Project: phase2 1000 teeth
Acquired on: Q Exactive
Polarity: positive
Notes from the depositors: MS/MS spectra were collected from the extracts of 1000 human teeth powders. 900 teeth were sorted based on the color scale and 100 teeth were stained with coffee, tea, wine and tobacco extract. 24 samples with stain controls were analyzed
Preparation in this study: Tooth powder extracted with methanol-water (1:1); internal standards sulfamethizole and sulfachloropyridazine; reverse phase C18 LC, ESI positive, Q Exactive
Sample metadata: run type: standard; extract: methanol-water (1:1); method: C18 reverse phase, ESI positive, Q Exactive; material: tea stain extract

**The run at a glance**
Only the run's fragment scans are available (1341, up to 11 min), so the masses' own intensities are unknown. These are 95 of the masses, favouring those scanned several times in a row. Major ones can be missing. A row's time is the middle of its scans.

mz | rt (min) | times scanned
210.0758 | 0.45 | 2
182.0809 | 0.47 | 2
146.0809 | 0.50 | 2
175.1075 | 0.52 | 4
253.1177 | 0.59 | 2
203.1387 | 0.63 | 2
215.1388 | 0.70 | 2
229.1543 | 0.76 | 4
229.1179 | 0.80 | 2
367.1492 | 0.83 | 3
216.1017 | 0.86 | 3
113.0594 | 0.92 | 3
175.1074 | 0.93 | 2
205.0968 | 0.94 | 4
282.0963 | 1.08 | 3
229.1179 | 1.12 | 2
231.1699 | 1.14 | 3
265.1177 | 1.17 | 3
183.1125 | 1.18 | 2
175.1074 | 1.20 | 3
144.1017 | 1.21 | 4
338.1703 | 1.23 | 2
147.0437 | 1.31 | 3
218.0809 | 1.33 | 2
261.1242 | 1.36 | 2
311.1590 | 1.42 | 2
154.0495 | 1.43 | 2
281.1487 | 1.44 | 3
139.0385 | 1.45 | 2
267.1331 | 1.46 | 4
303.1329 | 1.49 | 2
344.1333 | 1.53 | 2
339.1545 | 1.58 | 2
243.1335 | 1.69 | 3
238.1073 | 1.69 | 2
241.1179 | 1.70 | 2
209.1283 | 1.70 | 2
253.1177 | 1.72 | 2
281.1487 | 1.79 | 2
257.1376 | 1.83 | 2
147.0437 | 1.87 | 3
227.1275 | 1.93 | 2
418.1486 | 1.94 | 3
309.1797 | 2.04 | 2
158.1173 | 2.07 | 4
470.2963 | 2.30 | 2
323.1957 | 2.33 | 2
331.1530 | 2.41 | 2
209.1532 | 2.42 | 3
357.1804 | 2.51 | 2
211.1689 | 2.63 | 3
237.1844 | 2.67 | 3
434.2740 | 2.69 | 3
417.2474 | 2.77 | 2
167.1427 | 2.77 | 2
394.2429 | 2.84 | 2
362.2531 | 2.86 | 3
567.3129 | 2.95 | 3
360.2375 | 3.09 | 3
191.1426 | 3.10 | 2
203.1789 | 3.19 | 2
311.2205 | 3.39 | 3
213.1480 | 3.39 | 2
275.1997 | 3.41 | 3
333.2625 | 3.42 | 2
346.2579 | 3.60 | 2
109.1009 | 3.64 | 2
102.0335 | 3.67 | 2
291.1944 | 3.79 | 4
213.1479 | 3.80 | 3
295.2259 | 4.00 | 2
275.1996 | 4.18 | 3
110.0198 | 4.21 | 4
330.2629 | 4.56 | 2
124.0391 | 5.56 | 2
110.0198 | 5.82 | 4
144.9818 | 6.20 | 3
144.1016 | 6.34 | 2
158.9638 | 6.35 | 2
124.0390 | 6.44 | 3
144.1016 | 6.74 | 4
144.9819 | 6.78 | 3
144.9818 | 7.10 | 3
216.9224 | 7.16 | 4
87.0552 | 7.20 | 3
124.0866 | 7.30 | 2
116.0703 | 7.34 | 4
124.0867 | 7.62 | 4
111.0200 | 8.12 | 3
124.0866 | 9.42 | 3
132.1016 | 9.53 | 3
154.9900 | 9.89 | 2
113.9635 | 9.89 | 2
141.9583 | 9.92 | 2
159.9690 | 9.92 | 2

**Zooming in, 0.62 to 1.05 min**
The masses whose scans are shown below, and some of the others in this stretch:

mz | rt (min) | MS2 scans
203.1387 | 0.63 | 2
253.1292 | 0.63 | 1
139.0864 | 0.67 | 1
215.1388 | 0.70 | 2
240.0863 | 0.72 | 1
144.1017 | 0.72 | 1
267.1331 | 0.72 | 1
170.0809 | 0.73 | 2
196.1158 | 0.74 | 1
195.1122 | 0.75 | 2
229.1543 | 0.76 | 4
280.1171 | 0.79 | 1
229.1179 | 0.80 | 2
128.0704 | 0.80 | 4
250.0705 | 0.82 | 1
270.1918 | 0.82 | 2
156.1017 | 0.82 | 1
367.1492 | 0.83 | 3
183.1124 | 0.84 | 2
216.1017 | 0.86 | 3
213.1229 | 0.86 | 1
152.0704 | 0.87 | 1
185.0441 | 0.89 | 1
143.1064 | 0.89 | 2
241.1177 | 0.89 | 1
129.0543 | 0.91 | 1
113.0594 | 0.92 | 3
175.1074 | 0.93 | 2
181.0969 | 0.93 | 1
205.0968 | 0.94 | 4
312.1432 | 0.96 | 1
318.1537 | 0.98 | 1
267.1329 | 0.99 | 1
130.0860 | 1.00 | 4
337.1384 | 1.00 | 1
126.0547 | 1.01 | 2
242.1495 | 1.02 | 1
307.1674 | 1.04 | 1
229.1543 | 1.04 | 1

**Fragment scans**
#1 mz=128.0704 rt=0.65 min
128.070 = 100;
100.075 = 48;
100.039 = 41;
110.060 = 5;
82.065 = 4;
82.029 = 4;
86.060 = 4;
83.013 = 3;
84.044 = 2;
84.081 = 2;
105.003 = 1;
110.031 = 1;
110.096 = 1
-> Composition C6H10NO2+; not identified further.
Annotated peaks: m/z 82.029 C4H4NO+ | m/z 82.065 C5H8N+ | m/z 83.013 C4H3O2+ | m/z 86.060 C4H8NO+ | m/z 100.039 C4H6NO2+ | m/z 100.075 C5H10NO+ | m/z 110.060 C6H8NO+ | m/z 128.070 C6H10NO2+ (precursor)

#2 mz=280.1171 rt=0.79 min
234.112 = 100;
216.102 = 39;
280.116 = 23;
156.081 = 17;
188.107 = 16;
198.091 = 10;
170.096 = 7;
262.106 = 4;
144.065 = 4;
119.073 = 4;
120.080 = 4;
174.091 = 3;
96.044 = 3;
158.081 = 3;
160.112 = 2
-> C14H18NO5+; most likely C14H17NO5 as [M+H]+. No structure assigned.
Annotated peaks: m/z 156.081 C11H10N+ | m/z 170.096 C12H12N+ | m/z 188.107 C12H14NO+ | m/z 198.091 C13H12NO+ | m/z 216.102 C13H14NO2+ | m/z 234.112 C13H16NO3+ | m/z 262.106 C14H16NO4+ | m/z 280.116 C14H18NO5+ (precursor)

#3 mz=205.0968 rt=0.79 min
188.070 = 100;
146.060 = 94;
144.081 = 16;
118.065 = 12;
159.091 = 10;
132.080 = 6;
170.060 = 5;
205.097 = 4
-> Level 2: Tryptophan | C11H12N2O2 | [M+H]+ | NC(Cc1c[nH]c2ccccc12)C(=O)O The spectrum does not separate it from O=C(O)CNCc1c[nH]c2ccccc12. (Organoheterocyclic compounds / Indoles and derivatives).
Annotated peaks: m/z 118.065 C8H8N+ | m/z 132.080 C9H10N+ | m/z 144.081 C10H10N+ | m/z 146.060 C9H8NO+ | m/z 159.091 C10H11N2+ | m/z 170.060 C11H8NO+ | m/z 188.070 C11H10NO2+ | m/z 205.097 C11H13N2O2+ (precursor)

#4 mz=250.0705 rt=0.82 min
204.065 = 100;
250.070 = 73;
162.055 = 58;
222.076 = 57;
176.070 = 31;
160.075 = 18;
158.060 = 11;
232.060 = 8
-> C12H12NO5+; most likely C12H11NO5 as [M+H]+. No structure assigned.
Annotated peaks: m/z 158.060 C10H8NO+ | m/z 160.075 C10H10NO+ | m/z 162.055 C9H8NO2+ | m/z 176.070 C10H10NO2+ | m/z 204.065 C11H10NO3+ | m/z 222.076 C11H12NO4+ | m/z 232.060 C12H10NO4+ | m/z 250.070 C12H12NO5+ (precursor)

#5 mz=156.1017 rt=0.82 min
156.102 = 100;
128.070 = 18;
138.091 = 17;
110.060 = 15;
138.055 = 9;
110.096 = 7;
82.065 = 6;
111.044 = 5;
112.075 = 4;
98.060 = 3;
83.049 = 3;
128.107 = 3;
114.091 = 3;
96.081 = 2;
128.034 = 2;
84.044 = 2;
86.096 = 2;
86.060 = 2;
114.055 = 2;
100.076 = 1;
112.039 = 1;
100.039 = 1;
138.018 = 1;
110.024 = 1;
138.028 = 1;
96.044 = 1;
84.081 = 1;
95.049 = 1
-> Composition C8H14NO2+; not identified further.
Annotated peaks: m/z 82.065 C5H8N+ | m/z 83.049 C5H7O+ | m/z 84.044 C4H6NO+ | m/z 84.081 C5H10N+ | m/z 86.060 C4H8NO+ | m/z 86.096 C5H12N+ | m/z 95.049 C6H7O+ | m/z 96.044 C5H6NO+ | m/z 96.081 C6H10N+ | m/z 98.060 C5H8NO+ | m/z 100.039 C4H6NO2+ | m/z 100.076 C5H10NO+ | m/z 110.060 C6H8NO+ | m/z 110.096 C7H12N+ | m/z 111.044 C6H7O2+ | m/z 112.039 C5H6NO2+ | m/z 112.075 C6H10NO+ | m/z 114.055 C5H8NO2+ | m/z 114.091 C6H12NO+ | m/z 128.070 C6H10NO2+ | m/z 128.107 C7H14NO+ | m/z 138.091 C8H12NO+ | m/z 156.102 C8H14NO2+ (precursor)

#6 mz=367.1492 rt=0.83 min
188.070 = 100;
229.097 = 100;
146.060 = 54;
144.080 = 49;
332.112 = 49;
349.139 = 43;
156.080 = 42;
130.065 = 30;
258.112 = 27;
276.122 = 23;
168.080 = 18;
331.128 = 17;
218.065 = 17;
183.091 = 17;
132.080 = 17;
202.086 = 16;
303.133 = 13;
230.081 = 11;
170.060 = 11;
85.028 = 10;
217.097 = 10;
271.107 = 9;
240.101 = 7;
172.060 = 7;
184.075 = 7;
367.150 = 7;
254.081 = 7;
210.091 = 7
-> [M+H]+ of C17H22N2O7. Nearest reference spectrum 1-beta-D-Glucopyranosyl-L-tryptophan, NC(Cc1cn(C2OC(CO)C(O)C(O)C2O)c2ccccc12)C(=O)O; the fit is partial, so an isomer is as likely. Belongs to Nucleosides, nucleotides, and analogues > Nucleoside and nucleotide analogues.
Annotated peaks: m/z 85.028 C4H5O2+ | m/z 130.065 C9H8N+ | m/z 132.080 C9H10N+ | m/z 144.080 C10H10N+ | m/z 146.060 C9H8NO+ | m/z 156.080 C11H10N+ | m/z 168.080 C12H10N+ | m/z 170.060 C11H8NO+ | m/z 172.060 C7H10NO4+ | m/z 183.091 C12H11N2+ | m/z 184.075 C12H10NO+ | m/z 188.070 C11H10NO2+ | m/z 202.086 C12H12NO2+ | m/z 210.091 C14H12NO+ | m/z 218.065 C8H12NO6+ | m/z 229.097 C13H13N2O2+ | m/z 230.081 C13H12NO3+ | m/z 240.101 C15H14NO2+ | m/z 258.112 C15H16NO3+ | m/z 276.122 C15H18NO4+ | m/z 303.133 C16H19N2O4+ | m/z 332.112 C17H18NO6+ | m/z 367.150 C17H23N2O7+ (precursor)

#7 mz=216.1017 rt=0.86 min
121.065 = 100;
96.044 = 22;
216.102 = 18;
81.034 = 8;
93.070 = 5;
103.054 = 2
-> C13H14NO2+; most likely C13H13NO2 as [M+H]+. No structure assigned.
Annotated peaks: m/z 81.034 C5H5O+ | m/z 93.070 C7H9+ | m/z 96.044 C5H6NO+ | m/z 121.065 C8H9O+ | m/z 216.102 C13H14NO2+ (precursor)
Possible structures for C13H14NO2 [M]+ (probability): Oc1ccc(CC[n+]2cccc(O)c2)cc1 (in silico), p=19% | not listed, p=81%

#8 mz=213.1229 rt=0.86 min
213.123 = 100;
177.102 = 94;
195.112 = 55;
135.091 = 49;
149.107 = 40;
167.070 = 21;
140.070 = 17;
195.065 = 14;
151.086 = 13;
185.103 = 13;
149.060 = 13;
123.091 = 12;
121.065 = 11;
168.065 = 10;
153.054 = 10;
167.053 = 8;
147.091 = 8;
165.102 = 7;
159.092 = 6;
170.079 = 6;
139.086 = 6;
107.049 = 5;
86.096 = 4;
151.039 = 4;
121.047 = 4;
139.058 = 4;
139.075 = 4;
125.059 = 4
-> C10H17N2O3+; most likely C10H16N2O3 as [M+H]+. No structure assigned.
Annotated peaks: m/z 86.096 C5H12N+ | m/z 107.049 C7H7O+ | m/z 121.065 C8H9O+ | m/z 123.091 C7H11N2+ | m/z 135.091 C8H11N2+ | m/z 139.086 C7H11N2O+ | m/z 140.070 C7H10NO2+ | m/z 147.091 C9H11N2+ | m/z 149.060 C9H9O2+ | m/z 149.107 C9H13N2+ | m/z 151.086 C8H11N2O+ | m/z 153.054 C8H9O3+ | m/z 159.092 C10H11N2+ | m/z 165.102 C9H13N2O+ | m/z 167.070 C9H11O3+ | m/z 168.065 C8H10NO3+ | m/z 177.102 C10H13N2O+ | m/z 195.112 C10H15N2O2+ | m/z 213.123 C10H17N2O3+ (precursor)

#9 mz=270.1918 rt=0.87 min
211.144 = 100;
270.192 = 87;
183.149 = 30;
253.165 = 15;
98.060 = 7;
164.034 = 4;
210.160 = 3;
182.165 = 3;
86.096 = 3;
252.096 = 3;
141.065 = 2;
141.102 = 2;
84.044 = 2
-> Tentatively cyclo(L-Leu-Arg), CC(C)CC1NC(=O)C(CCCNC(=N)N)NC1=O or a related isomer (C12H23N5O2, [M+H]+). Likely class: Carboxylic acids and derivatives.
Annotated peaks: m/z 98.060 C5H8NO+ | m/z 183.149 C10H19N2O+ | m/z 211.144 C11H19N2O2+ | m/z 253.165 C12H21N4O2+ | m/z 270.192 C12H24N5O2+ (precursor)
Possible structures for C12H23N5O2 [M+H]+ (probability): cyclo(L-Leu-Arg), CC(C)CC1NC(=O)C(CCCNC(=N)N)NC1=O, p=36% | CCC(C)C1NC(=O)C(CCCNC(=N)N)NC1=O (in silico), p=8% | not listed, p=56%

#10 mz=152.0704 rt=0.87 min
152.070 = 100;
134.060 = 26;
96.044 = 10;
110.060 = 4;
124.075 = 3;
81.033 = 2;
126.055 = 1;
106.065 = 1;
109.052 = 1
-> Composition C8H10NO2+; not identified further.
Annotated peaks: m/z 81.033 C5H5O+ | m/z 96.044 C5H6NO+ | m/z 110.060 C6H8NO+ | m/z 124.075 C7H10NO+ | m/z 134.060 C8H8NO+ | m/z 152.070 C8H10NO2+ (precursor)

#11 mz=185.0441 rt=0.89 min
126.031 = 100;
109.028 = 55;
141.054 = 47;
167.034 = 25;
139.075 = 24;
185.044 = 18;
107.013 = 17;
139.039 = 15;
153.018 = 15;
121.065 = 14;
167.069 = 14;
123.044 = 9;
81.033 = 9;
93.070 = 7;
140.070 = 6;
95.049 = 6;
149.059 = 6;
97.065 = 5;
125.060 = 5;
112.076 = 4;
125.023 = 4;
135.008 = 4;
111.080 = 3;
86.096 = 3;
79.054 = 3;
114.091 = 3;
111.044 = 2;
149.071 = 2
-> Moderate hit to 4-O-methylgallic acid, COc1c(O)cc(C(=O)O)cc1O; C8H8O5 as [M+H]+. The formula is firmer than the structure. Belongs to Benzenoids / Benzene and substituted derivatives.
Annotated peaks: m/z 81.033 C5H5O+ | m/z 95.049 C6H7O+ | m/z 109.028 C6H5O2+ | m/z 111.044 C6H7O2+ | m/z 123.044 C7H7O2+ | m/z 125.023 C6H5O3+ | m/z 126.031 C6H6O3+• | m/z 139.039 C7H7O3+ | m/z 141.054 C7H9O3+ | m/z 153.018 C7H5O4+ | m/z 167.034 C8H7O4+ | m/z 185.044 C8H9O5+ (precursor)

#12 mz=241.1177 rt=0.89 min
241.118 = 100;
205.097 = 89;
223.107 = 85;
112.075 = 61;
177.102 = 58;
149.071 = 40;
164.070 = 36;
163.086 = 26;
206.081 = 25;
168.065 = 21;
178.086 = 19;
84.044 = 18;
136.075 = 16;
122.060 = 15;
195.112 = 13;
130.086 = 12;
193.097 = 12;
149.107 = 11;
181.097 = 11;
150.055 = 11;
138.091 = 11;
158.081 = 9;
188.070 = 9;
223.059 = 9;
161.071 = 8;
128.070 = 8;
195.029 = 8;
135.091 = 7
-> Composition C11H17N2O4+; not identified further.
Annotated peaks: m/z 84.044 C4H6NO+ | m/z 112.075 C6H10NO+ | m/z 122.060 C7H8NO+ | m/z 128.070 C6H10NO2+ | m/z 130.086 C6H12NO2+ | m/z 135.091 C8H11N2+ | m/z 136.075 C8H10NO+ | m/z 138.091 C8H12NO+ | m/z 149.071 C8H9N2O+ | m/z 149.107 C9H13N2+ | m/z 150.055 C8H8NO2+ | m/z 158.081 C7H12NO3+ | m/z 161.071 C9H9N2O+ | m/z 163.086 C9H11N2O+ | m/z 164.070 C9H10NO2+ | m/z 168.065 C8H10NO3+ | m/z 177.102 C10H13N2O+ | m/z 178.086 C10H12NO2+ | m/z 181.097 C9H13N2O2+ | m/z 188.070 C11H10NO2+ | m/z 193.097 C10H13N2O2+ | m/z 195.112 C10H15N2O2+ | m/z 205.097 C11H13N2O2+ | m/z 206.081 C11H12NO3+ | m/z 223.107 C11H15N2O3+ | m/z 241.118 C11H17N2O4+ (precursor)

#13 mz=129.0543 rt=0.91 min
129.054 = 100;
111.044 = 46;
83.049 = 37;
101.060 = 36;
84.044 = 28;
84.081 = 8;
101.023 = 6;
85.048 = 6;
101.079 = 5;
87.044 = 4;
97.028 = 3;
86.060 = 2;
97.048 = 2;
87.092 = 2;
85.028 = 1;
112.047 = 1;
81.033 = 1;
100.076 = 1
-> Losses from the precursor: H2O to 111.044, CO to 101.060, C2H4 to 101.023, CH2O2 to 83.049. Low-mass fragments fit 111.044 C6H7O2+, 101.060 C5H9O2+, 101.023 C4H5O3+, 97.028 C5H5O2+, 87.044 C4H7O2+, 84.044 C4H6NO+, 83.049 C5H7O+. Commonly read as 84.044 (glutamate or glutamine fragment), though other structures fit. No formula scored well. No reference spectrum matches.

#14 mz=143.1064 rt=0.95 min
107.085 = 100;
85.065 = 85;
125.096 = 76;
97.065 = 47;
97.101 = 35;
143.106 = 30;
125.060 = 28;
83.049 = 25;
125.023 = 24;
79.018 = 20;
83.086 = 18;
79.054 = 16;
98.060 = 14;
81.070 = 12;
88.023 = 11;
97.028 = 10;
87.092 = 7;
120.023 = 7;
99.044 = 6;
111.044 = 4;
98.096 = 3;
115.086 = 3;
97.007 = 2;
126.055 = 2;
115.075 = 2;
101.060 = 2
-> C8H15O2+; most likely C8H14O2 as [M+H]+. No structure assigned.
Annotated peaks: m/z 79.054 C6H7+ | m/z 81.070 C6H9+ | m/z 83.049 C5H7O+ | m/z 83.086 C6H11+ | m/z 85.065 C5H9O+ | m/z 97.065 C6H9O+ | m/z 97.101 C7H13+ | m/z 99.044 C5H7O2+ | m/z 107.085 C8H11+ | m/z 125.096 C8H13O+ | m/z 143.106 C8H15O2+ (precursor)

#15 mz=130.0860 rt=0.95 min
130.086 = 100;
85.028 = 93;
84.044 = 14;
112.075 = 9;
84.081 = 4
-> C6H12NO2+; most likely C6H11NO2 as [M+H]+. No structure assigned.
Annotated peaks: m/z 84.044 C4H6NO+ | m/z 84.081 C5H10N+ | m/z 85.028 C4H5O2+ | m/z 112.075 C6H10NO+ | m/z 130.086 C6H12NO2+ (precursor)

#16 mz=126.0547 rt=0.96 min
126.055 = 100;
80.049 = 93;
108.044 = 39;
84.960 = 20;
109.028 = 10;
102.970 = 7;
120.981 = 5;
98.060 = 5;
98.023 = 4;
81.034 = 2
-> C6H8NO2+; most likely C6H7NO2 as [M+H]+. No structure assigned. Likely class: Phenols.
Annotated peaks: m/z 80.049 C5H6N+ | m/z 98.023 C4H4NO2+ | m/z 98.060 C5H8NO+ | m/z 108.044 C6H6NO+ | m/z 109.028 C6H5O2+ | m/z 126.055 C6H8NO2+ (precursor)
Possible structures for C6H7NO2 [M+H]+ (probability): 4-aminobenzene-1,3-diol, Nc1ccc(O)cc1O, p=8% | 4-Aminocatechol, Nc1ccc(O)c(O)c1, p=8% | 3-aminobenzene-1,2-diol, Nc1cccc(O)c1O, p=7% | 2-aminobenzene-1,3-diol, Nc1c(O)cccc1O, p=5% | aminohydroquinone, Nc1cc(O)ccc1O, p=4% | not listed, p=68%

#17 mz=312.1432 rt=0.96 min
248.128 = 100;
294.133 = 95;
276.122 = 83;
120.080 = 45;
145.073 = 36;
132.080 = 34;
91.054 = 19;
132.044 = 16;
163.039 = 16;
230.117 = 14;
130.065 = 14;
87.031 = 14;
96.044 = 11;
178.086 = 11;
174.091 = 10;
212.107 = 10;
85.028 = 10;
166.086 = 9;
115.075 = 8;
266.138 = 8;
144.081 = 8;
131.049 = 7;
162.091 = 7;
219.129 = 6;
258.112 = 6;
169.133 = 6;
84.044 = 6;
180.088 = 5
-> C15H22NO6+; most likely C15H21NO6 as [M+H]+. No structure assigned.
Annotated peaks: m/z 84.044 C4H6NO+ | m/z 85.028 C4H5O2+ | m/z 91.054 C7H7+ | m/z 96.044 C5H6NO+ | m/z 115.075 C6H11O2+ | m/z 120.080 C8H10N+ | m/z 130.065 C9H8N+ | m/z 131.049 C9H7O+ | m/z 132.044 C8H6NO+ | m/z 132.080 C9H10N+ | m/z 144.081 C10H10N+ | m/z 162.091 C10H12NO+ | m/z 163.039 C9H7O3+ | m/z 166.086 C9H12NO2+ | m/z 174.091 C11H12NO+ | m/z 178.086 C10H12NO2+ | m/z 212.107 C14H14NO+ | m/z 230.117 C14H16NO2+ | m/z 248.128 C14H18NO3+ | m/z 258.112 C15H16NO3+ | m/z 266.138 C14H20NO4+ | m/z 276.122 C15H18NO4+ | m/z 294.133 C15H20NO5+
Possible structures for C15H21NO6 [M+H]+ (probability): CC1OC(O)(CNC(Cc2ccccc2)C(=O)O)C(O)C1O (in silico), p=13% | not listed, p=87%

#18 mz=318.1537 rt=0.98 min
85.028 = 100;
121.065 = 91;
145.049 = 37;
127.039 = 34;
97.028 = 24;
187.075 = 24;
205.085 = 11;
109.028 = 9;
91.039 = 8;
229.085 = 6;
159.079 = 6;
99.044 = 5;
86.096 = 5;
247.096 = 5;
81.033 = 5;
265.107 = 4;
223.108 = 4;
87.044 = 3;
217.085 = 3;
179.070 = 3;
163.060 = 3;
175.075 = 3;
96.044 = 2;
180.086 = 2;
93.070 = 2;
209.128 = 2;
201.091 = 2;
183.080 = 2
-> Composition C14H24NO7+; not identified further. Likely class: Organooxygen compounds.
Annotated peaks: m/z 81.033 C5H5O+ | m/z 85.028 C4H5O2+ | m/z 91.039 C3H7O3+ | m/z 97.028 C5H5O2+ | m/z 99.044 C5H7O2+ | m/z 109.028 C6H5O2+ | m/z 121.065 C8H9O+ | m/z 127.039 C6H7O3+ | m/z 145.049 C6H9O4+ | m/z 159.079 C11H11O+ | m/z 187.075 C12H11O2+ | m/z 205.085 C12H13O3+ | m/z 229.085 C14H13O3+ | m/z 247.096 C14H15O4+

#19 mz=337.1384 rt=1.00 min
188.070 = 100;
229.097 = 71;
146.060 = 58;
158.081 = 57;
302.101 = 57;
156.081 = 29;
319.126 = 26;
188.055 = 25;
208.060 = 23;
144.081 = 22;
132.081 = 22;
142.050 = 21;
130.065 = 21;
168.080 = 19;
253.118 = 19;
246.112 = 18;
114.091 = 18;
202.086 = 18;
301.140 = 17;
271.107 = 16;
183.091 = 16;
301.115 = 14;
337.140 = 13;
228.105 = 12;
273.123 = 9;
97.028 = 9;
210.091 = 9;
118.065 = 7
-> Composition C16H21N2O6+; not identified further.
Annotated peaks: m/z 97.028 C5H5O2+ | m/z 114.091 C6H12NO+ | m/z 118.065 C8H8N+ | m/z 130.065 C9H8N+ | m/z 132.081 C9H10N+ | m/z 142.050 C6H8NO3+ | m/z 144.081 C10H10N+ | m/z 146.060 C9H8NO+ | m/z 156.081 C11H10N+ | m/z 158.081 C7H12NO3+ | m/z 168.080 C12H10N+ | m/z 183.091 C12H11N2+ | m/z 188.055 C7H10NO5+ | m/z 188.070 C11H10NO2+ | m/z 202.086 C12H12NO2+ | m/z 208.060 C10H10NO4+ | m/z 210.091 C14H12NO+ | m/z 229.097 C13H13N2O2+ | m/z 246.112 C14H16NO3+ | m/z 253.118 C12H17N2O4+ | m/z 271.107 C15H15N2O3+ | m/z 273.123 C15H17N2O3+ | m/z 302.101 C16H16NO5+ | m/z 337.140 C16H21N2O6+ (precursor)

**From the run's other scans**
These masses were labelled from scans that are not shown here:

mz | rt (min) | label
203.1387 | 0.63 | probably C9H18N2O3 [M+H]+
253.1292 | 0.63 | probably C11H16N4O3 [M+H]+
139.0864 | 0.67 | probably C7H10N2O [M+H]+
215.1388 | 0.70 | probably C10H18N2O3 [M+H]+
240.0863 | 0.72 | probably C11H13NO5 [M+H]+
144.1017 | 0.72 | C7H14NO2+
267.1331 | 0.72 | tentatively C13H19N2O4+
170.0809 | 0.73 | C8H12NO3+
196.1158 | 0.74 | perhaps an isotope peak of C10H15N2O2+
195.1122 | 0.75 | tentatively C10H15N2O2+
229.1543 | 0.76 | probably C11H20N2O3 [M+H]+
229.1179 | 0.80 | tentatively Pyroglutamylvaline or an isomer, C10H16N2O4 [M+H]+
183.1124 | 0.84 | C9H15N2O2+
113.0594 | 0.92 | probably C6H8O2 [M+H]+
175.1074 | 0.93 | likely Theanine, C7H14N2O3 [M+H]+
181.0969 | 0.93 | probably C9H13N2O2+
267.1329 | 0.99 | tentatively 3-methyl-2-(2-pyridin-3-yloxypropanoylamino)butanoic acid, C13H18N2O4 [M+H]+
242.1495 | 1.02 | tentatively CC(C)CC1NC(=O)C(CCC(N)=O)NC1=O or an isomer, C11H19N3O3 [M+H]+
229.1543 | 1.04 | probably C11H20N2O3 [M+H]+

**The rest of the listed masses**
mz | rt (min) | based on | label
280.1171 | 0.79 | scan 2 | probably C14H17NO5 [M+H]+
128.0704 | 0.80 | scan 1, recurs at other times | C6H10NO2+ (perhaps background, or a peak's tail)
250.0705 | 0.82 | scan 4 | probably C12H11NO5 [M+H]+
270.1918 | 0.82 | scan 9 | tentatively cyclo(L-Leu-Arg) or an isomer, C12H23N5O2 [M+H]+
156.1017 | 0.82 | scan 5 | C8H14NO2+
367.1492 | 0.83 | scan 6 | tentatively 1-beta-D-Glucopyranosyl-L-tryptophan or an isomer, C17H22N2O7 [M+H]+
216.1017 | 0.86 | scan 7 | probably C13H13NO2 [M+H]+
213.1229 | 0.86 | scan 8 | probably C10H16N2O3 [M+H]+
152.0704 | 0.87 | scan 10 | C8H10NO2+
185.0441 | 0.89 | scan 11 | tentatively 4-O-methylgallic acid or an isomer, C8H8O5 [M+H]+
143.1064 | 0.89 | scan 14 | probably C8H14O2 [M+H]+
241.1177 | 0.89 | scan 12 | C11H17N2O4+
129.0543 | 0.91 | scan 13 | unassigned
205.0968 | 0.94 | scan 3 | putatively Tryptophan or an isomer, C11H12N2O2 [M+H]+
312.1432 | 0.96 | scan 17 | probably C15H21NO6 [M+H]+
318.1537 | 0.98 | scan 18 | C14H24NO7+
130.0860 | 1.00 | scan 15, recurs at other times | probably C6H11NO2 [M+H]+ (perhaps background, or a peak's tail)
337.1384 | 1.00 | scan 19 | C16H21N2O6+
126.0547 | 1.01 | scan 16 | probably C6H7NO2 [M+H]+
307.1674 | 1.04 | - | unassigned